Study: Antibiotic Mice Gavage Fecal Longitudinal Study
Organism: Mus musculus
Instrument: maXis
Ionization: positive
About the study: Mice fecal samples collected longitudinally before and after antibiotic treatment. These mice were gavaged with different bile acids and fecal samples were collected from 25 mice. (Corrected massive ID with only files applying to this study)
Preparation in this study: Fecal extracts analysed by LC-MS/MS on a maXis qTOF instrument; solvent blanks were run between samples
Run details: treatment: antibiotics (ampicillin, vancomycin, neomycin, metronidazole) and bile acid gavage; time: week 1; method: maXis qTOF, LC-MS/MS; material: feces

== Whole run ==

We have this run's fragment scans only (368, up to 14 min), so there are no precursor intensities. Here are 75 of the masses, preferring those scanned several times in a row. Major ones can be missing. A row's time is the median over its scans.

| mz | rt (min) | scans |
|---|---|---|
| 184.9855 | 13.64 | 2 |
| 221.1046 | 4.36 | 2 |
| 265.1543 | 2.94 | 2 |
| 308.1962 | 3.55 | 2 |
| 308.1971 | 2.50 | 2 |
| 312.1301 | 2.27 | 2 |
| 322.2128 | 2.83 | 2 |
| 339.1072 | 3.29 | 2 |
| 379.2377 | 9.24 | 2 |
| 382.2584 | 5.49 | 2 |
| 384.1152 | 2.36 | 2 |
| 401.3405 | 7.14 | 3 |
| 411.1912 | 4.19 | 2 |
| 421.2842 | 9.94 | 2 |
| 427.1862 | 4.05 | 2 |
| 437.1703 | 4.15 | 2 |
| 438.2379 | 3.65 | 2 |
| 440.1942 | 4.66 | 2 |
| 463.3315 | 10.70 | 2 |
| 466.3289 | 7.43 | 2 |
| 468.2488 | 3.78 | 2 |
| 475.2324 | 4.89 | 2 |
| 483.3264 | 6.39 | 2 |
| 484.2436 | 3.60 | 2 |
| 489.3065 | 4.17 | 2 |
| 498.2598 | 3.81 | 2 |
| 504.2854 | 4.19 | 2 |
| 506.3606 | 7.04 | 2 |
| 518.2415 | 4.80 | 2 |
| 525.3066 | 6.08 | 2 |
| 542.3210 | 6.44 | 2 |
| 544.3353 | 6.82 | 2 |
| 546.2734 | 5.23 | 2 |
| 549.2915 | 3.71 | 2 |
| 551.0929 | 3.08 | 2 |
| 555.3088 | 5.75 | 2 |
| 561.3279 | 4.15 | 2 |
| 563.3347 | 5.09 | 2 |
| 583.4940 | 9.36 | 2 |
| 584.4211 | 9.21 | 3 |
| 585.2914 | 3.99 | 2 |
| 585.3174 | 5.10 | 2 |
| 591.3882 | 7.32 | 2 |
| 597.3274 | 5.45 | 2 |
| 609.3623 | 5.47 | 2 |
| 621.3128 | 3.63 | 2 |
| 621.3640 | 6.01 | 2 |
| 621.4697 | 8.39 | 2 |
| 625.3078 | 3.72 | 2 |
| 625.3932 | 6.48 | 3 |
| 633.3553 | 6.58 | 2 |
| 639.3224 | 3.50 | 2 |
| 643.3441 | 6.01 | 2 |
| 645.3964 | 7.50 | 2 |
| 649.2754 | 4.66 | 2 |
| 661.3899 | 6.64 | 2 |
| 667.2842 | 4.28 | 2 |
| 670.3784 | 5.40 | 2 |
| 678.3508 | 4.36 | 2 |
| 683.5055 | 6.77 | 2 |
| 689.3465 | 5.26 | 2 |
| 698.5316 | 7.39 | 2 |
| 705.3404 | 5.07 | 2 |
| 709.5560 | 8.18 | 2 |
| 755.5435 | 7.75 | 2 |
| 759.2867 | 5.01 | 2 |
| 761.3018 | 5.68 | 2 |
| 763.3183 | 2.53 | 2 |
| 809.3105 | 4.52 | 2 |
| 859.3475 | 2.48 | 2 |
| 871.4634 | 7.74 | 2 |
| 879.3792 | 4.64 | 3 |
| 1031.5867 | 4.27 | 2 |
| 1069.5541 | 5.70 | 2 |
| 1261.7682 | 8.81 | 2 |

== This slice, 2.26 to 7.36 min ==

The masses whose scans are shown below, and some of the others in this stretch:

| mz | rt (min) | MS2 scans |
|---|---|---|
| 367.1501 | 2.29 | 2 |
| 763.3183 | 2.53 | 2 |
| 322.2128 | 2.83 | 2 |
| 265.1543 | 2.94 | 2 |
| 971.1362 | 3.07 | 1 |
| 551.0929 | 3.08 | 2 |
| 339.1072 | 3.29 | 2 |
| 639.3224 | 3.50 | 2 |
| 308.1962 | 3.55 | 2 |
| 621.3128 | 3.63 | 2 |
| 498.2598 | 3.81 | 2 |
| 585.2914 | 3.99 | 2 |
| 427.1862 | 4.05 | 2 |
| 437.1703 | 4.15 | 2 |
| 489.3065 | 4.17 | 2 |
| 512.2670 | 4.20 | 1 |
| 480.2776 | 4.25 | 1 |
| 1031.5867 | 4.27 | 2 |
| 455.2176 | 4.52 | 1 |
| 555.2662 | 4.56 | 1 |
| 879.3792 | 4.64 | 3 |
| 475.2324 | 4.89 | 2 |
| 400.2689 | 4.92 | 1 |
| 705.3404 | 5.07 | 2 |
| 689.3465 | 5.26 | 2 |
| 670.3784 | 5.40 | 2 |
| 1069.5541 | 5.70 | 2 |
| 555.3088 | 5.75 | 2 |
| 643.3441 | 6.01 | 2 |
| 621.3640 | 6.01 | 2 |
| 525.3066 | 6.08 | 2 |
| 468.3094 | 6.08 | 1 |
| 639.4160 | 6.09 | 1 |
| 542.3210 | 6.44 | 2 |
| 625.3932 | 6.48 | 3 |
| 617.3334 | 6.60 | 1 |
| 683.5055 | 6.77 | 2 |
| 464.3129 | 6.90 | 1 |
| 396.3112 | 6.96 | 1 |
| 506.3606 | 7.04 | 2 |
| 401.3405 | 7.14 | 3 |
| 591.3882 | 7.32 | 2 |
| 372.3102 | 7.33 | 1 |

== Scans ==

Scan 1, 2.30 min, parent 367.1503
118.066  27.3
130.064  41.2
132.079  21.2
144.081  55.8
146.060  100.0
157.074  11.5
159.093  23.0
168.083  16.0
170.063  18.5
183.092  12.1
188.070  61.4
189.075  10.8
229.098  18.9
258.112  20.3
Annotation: Tentative: 1-beta-D-Glucopyranosyl-L-tryptophan (C17H22N2O7, [M+H]+), NC(Cc1cn(C2OC(CO)C(O)C(O)C2O)c2ccccc12)C(=O)O, or a close isomer. Compound class: Nucleosides, nucleotides, and analogues > Nucleoside and nucleotide analogues.
Assigned peaks: 118.066 C8H8N+; 144.081 C10H10N+; 146.060 C9H8NO+; 183.092 C12H11N2+; 188.070 C11H10NO2+; 229.098 C13H13N2O2+; 258.112 C15H16NO3+

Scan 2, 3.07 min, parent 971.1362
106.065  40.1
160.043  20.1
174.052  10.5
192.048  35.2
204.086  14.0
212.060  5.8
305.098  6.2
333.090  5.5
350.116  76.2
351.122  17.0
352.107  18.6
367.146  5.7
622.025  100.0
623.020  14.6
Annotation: Small ions: 106.065 C7H8N+. No formula scored well. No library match.

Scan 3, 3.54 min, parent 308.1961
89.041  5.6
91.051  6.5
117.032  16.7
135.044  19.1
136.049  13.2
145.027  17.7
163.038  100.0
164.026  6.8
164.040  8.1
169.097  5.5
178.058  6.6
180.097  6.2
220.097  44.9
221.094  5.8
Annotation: Ion C16H26N3O3+, likely [M+H]+ of C16H25N3O3; structure open. (p = 0.95).
Possible structures for C16H25N3O3 [M+H]+ (probability): N-caffeoylspermidine, NCCCCNCCCNC(=O)C=Cc1ccc(O)c(O)c1 33%; NCCCNCCCCNC(=O)C=Cc1ccc(O)c(O)c1 (in silico) 14%; something else 53%
Assigned peaks: 135.044 C8H7O2+; 169.097 C8H13N2O2+; 220.097 C12H14NO3+ (C4H12N2 lost)

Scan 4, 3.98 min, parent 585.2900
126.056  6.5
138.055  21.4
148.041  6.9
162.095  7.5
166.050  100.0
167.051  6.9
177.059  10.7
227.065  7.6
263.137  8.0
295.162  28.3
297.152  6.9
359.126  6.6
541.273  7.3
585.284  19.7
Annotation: Small ions: 126.056 C6H8NO2+. No formula scored well. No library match.

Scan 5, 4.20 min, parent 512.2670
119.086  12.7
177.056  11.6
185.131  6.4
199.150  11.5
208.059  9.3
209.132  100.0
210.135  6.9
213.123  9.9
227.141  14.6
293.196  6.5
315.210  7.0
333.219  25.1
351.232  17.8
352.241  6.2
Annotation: Composition C26H42NO7S+; not identified further. (p = 0.99). Class: Steroids and steroid derivatives.
Assigned peaks: 119.086 C9H11+; 208.059 C10H10NO4+; 209.132 C16H17+; 227.141 C16H19O+; 293.196 C14H29O6+; 315.210 C24H27+; 333.219 C24H29O+; 351.232 C24H31O2+

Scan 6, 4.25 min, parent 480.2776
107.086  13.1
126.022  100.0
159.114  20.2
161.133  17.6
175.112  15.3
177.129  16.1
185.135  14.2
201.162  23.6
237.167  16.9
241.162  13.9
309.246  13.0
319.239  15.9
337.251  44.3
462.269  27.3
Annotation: Composition C26H42NO5S+; not identified further. (p = 1.00). Class: Steroids and steroid derivatives.
Assigned peaks: 126.022 C2H8NO3S+; 161.133 C12H17+; 175.112 C12H15O+; 185.135 C11H21S+; 201.162 C15H21+; 237.167 C15H25S+; 241.162 C14H25OS+; 337.251 C24H33O+; 462.269 C26H40NO4S+ (H2O lost)

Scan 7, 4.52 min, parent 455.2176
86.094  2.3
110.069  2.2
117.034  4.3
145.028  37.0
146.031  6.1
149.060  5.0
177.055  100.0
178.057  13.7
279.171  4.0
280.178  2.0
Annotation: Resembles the [M+H]+ spectrum of Diferuloyl putrescine (COc1cc(C=CC(=O)NCCCCNC(=O)C=Cc2ccc(O)c(OC)c2)ccc1O, m/z 441.2020); the precursor differs by +CH2. So [M+H]+ of C25H30N2O6. The scaffold is a hypothesis.
Assigned peaks: 117.034 C8H5O+; 145.028 C9H5O2+; 149.060 C9H9O2+; 177.055 C10H9O3+; 279.171 C15H23N2O3+

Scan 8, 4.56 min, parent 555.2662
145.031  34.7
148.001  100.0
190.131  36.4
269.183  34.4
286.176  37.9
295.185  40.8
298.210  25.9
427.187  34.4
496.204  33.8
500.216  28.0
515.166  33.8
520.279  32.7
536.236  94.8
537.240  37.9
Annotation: No formula scored well. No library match.

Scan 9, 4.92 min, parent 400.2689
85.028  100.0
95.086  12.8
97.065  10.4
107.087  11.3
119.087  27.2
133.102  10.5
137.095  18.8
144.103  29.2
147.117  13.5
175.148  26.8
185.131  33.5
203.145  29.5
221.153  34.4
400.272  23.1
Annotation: acylcarnitine; CAR 14:2;O2; C21H37NO6; [M+H]+.
Assigned peaks: 85.028 C4H5O2+; 95.086 C7H11+; 97.065 C6H9O+; 133.102 C10H13+; 137.095 C9H13O+; 144.103 C7H14NO2+; 147.117 C11H15+; 175.148 C13H19+; 185.131 C14H17+; 221.153 C14H21O2+; 400.272 precursor

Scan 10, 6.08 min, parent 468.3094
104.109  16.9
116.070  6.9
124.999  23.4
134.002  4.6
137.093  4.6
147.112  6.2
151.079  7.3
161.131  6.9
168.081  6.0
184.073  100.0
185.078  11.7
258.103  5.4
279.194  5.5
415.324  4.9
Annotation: Composition C22H47NO7P+; not identified further. (p = 0.98). Class: Glycerophospholipids.
Assigned peaks: 116.070 C5H10NO2+; 124.999 C2H6O4P+; 168.081 C12H10N+; 184.073 C5H15NO4P+

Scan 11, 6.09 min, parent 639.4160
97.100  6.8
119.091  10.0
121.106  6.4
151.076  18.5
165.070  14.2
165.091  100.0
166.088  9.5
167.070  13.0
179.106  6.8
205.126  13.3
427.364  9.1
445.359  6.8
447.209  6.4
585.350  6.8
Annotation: Small ions: 151.076 C9H11O2+, 97.100 C7H13+. No formula scored well. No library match.

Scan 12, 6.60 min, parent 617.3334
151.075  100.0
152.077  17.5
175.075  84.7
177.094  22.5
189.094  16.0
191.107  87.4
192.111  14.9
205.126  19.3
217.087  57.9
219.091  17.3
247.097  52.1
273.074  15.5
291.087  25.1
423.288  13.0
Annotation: Best ion formula, uncertain: C34H49O10+. (p = 0.75).
Assigned peaks: 151.075 C9H11O2+; 175.075 C11H11O2+; 191.107 C12H15O2+; 217.087 C13H13O3+; 247.097 C14H15O4+; 273.074 C15H13O5+; 291.087 C15H15O6+; 423.288 C28H39O3+

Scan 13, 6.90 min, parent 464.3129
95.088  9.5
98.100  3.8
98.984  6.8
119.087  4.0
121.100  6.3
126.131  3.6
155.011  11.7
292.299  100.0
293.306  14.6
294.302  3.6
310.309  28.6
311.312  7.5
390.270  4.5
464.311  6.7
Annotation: Ion C23H47NO6P+, likely [M+H]+ of C23H46NO6P; structure open. (p = 0.95). Class: Glycerophospholipids.
Possible structures for C23H46NO6P [M+H]+ (probability): CCCCCC=CCC=CCCCCCCCCNCCOP(=O)(O)OCC(O)CO (in silico) 14%; something else 86%
Assigned peaks: 98.984 H4O4P+; 155.011 C3H8O5P+; 292.299 C20H38N+; 310.309 C20H40NO+; 464.311 precursor

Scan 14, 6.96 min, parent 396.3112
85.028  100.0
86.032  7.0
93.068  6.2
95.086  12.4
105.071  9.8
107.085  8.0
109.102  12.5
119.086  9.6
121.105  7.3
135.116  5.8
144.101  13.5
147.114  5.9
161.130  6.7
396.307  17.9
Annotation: Composition C23H42NO4+; not identified further. (p = 0.93). Class: Fatty Acyls.
Assigned peaks: 85.028 C4H5O2+; 95.086 C7H11+; 105.071 C8H9+; 107.085 C8H11+; 119.086 C9H11+; 135.116 C10H15+; 144.101 C7H14NO2+; 396.307 precursor

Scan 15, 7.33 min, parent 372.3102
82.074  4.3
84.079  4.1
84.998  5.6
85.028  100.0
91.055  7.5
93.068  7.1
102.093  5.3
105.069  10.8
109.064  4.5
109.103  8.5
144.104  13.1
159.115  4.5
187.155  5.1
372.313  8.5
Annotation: Composition C21H42NO4+; not identified further. (p = 0.97). Class: Fatty Acyls.
Assigned peaks: 85.028 C4H5O2+; 91.055 C7H7+; 105.069 C8H9+; 109.064 C7H9O+; 372.313 precursor

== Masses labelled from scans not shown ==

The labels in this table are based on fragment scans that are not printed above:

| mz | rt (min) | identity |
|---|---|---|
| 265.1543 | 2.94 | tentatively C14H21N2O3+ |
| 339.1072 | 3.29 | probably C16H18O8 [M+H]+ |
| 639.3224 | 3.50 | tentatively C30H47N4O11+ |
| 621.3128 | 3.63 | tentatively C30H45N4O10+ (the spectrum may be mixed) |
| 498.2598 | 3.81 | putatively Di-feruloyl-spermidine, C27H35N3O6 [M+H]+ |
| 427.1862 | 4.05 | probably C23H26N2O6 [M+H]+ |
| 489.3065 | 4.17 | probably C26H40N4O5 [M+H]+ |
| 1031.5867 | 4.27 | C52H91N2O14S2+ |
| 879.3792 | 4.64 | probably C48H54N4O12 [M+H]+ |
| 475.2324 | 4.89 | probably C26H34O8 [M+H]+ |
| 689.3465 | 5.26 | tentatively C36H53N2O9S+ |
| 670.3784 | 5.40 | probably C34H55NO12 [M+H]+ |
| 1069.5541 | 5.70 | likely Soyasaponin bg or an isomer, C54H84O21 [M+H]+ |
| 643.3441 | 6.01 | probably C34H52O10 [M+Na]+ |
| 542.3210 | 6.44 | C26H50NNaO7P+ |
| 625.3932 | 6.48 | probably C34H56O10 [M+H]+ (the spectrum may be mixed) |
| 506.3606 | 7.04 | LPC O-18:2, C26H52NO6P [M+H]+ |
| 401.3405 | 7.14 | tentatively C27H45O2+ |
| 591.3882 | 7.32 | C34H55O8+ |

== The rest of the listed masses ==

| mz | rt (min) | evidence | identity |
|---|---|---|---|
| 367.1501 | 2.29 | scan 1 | tentatively 1-beta-D-Glucopyranosyl-L-tryptophan or an isomer, C17H22N2O7 [M+H]+ |
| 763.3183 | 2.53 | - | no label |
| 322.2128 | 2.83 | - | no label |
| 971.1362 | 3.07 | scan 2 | no label |
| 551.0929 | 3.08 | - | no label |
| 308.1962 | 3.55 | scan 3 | probably C16H25N3O3 [M+H]+ |
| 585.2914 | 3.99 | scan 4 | no label |
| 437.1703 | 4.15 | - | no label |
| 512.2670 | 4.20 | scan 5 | C26H42NO7S+ |
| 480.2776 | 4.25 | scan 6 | C26H42NO5S+ |
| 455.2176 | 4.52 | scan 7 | probably C25H30N2O6 [M+H]+ |
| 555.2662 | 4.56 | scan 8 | no label |
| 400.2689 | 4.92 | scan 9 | CAR 14:2;O2, C21H37NO6 [M+H]+ |
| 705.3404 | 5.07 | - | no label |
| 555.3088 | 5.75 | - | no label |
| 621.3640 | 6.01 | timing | probably [M+H]+ of the molecule that gives 643.3441 (C34H52O10) |
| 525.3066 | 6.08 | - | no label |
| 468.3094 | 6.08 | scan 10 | C22H47NO7P+ |
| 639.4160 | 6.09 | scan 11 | no label |
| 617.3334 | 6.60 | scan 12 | tentatively C34H49O10+ |
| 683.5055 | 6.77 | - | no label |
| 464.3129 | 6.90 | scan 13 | probably C23H46NO6P [M+H]+ |
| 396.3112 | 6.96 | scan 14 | C23H42NO4+ |
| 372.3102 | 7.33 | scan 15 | C21H42NO4+ |

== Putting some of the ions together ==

- At 6.01 min, 2 masses probably come from one molecule, C34H52O10: 643.3441 [M+Na]+ and 621.3640 [M+H]+.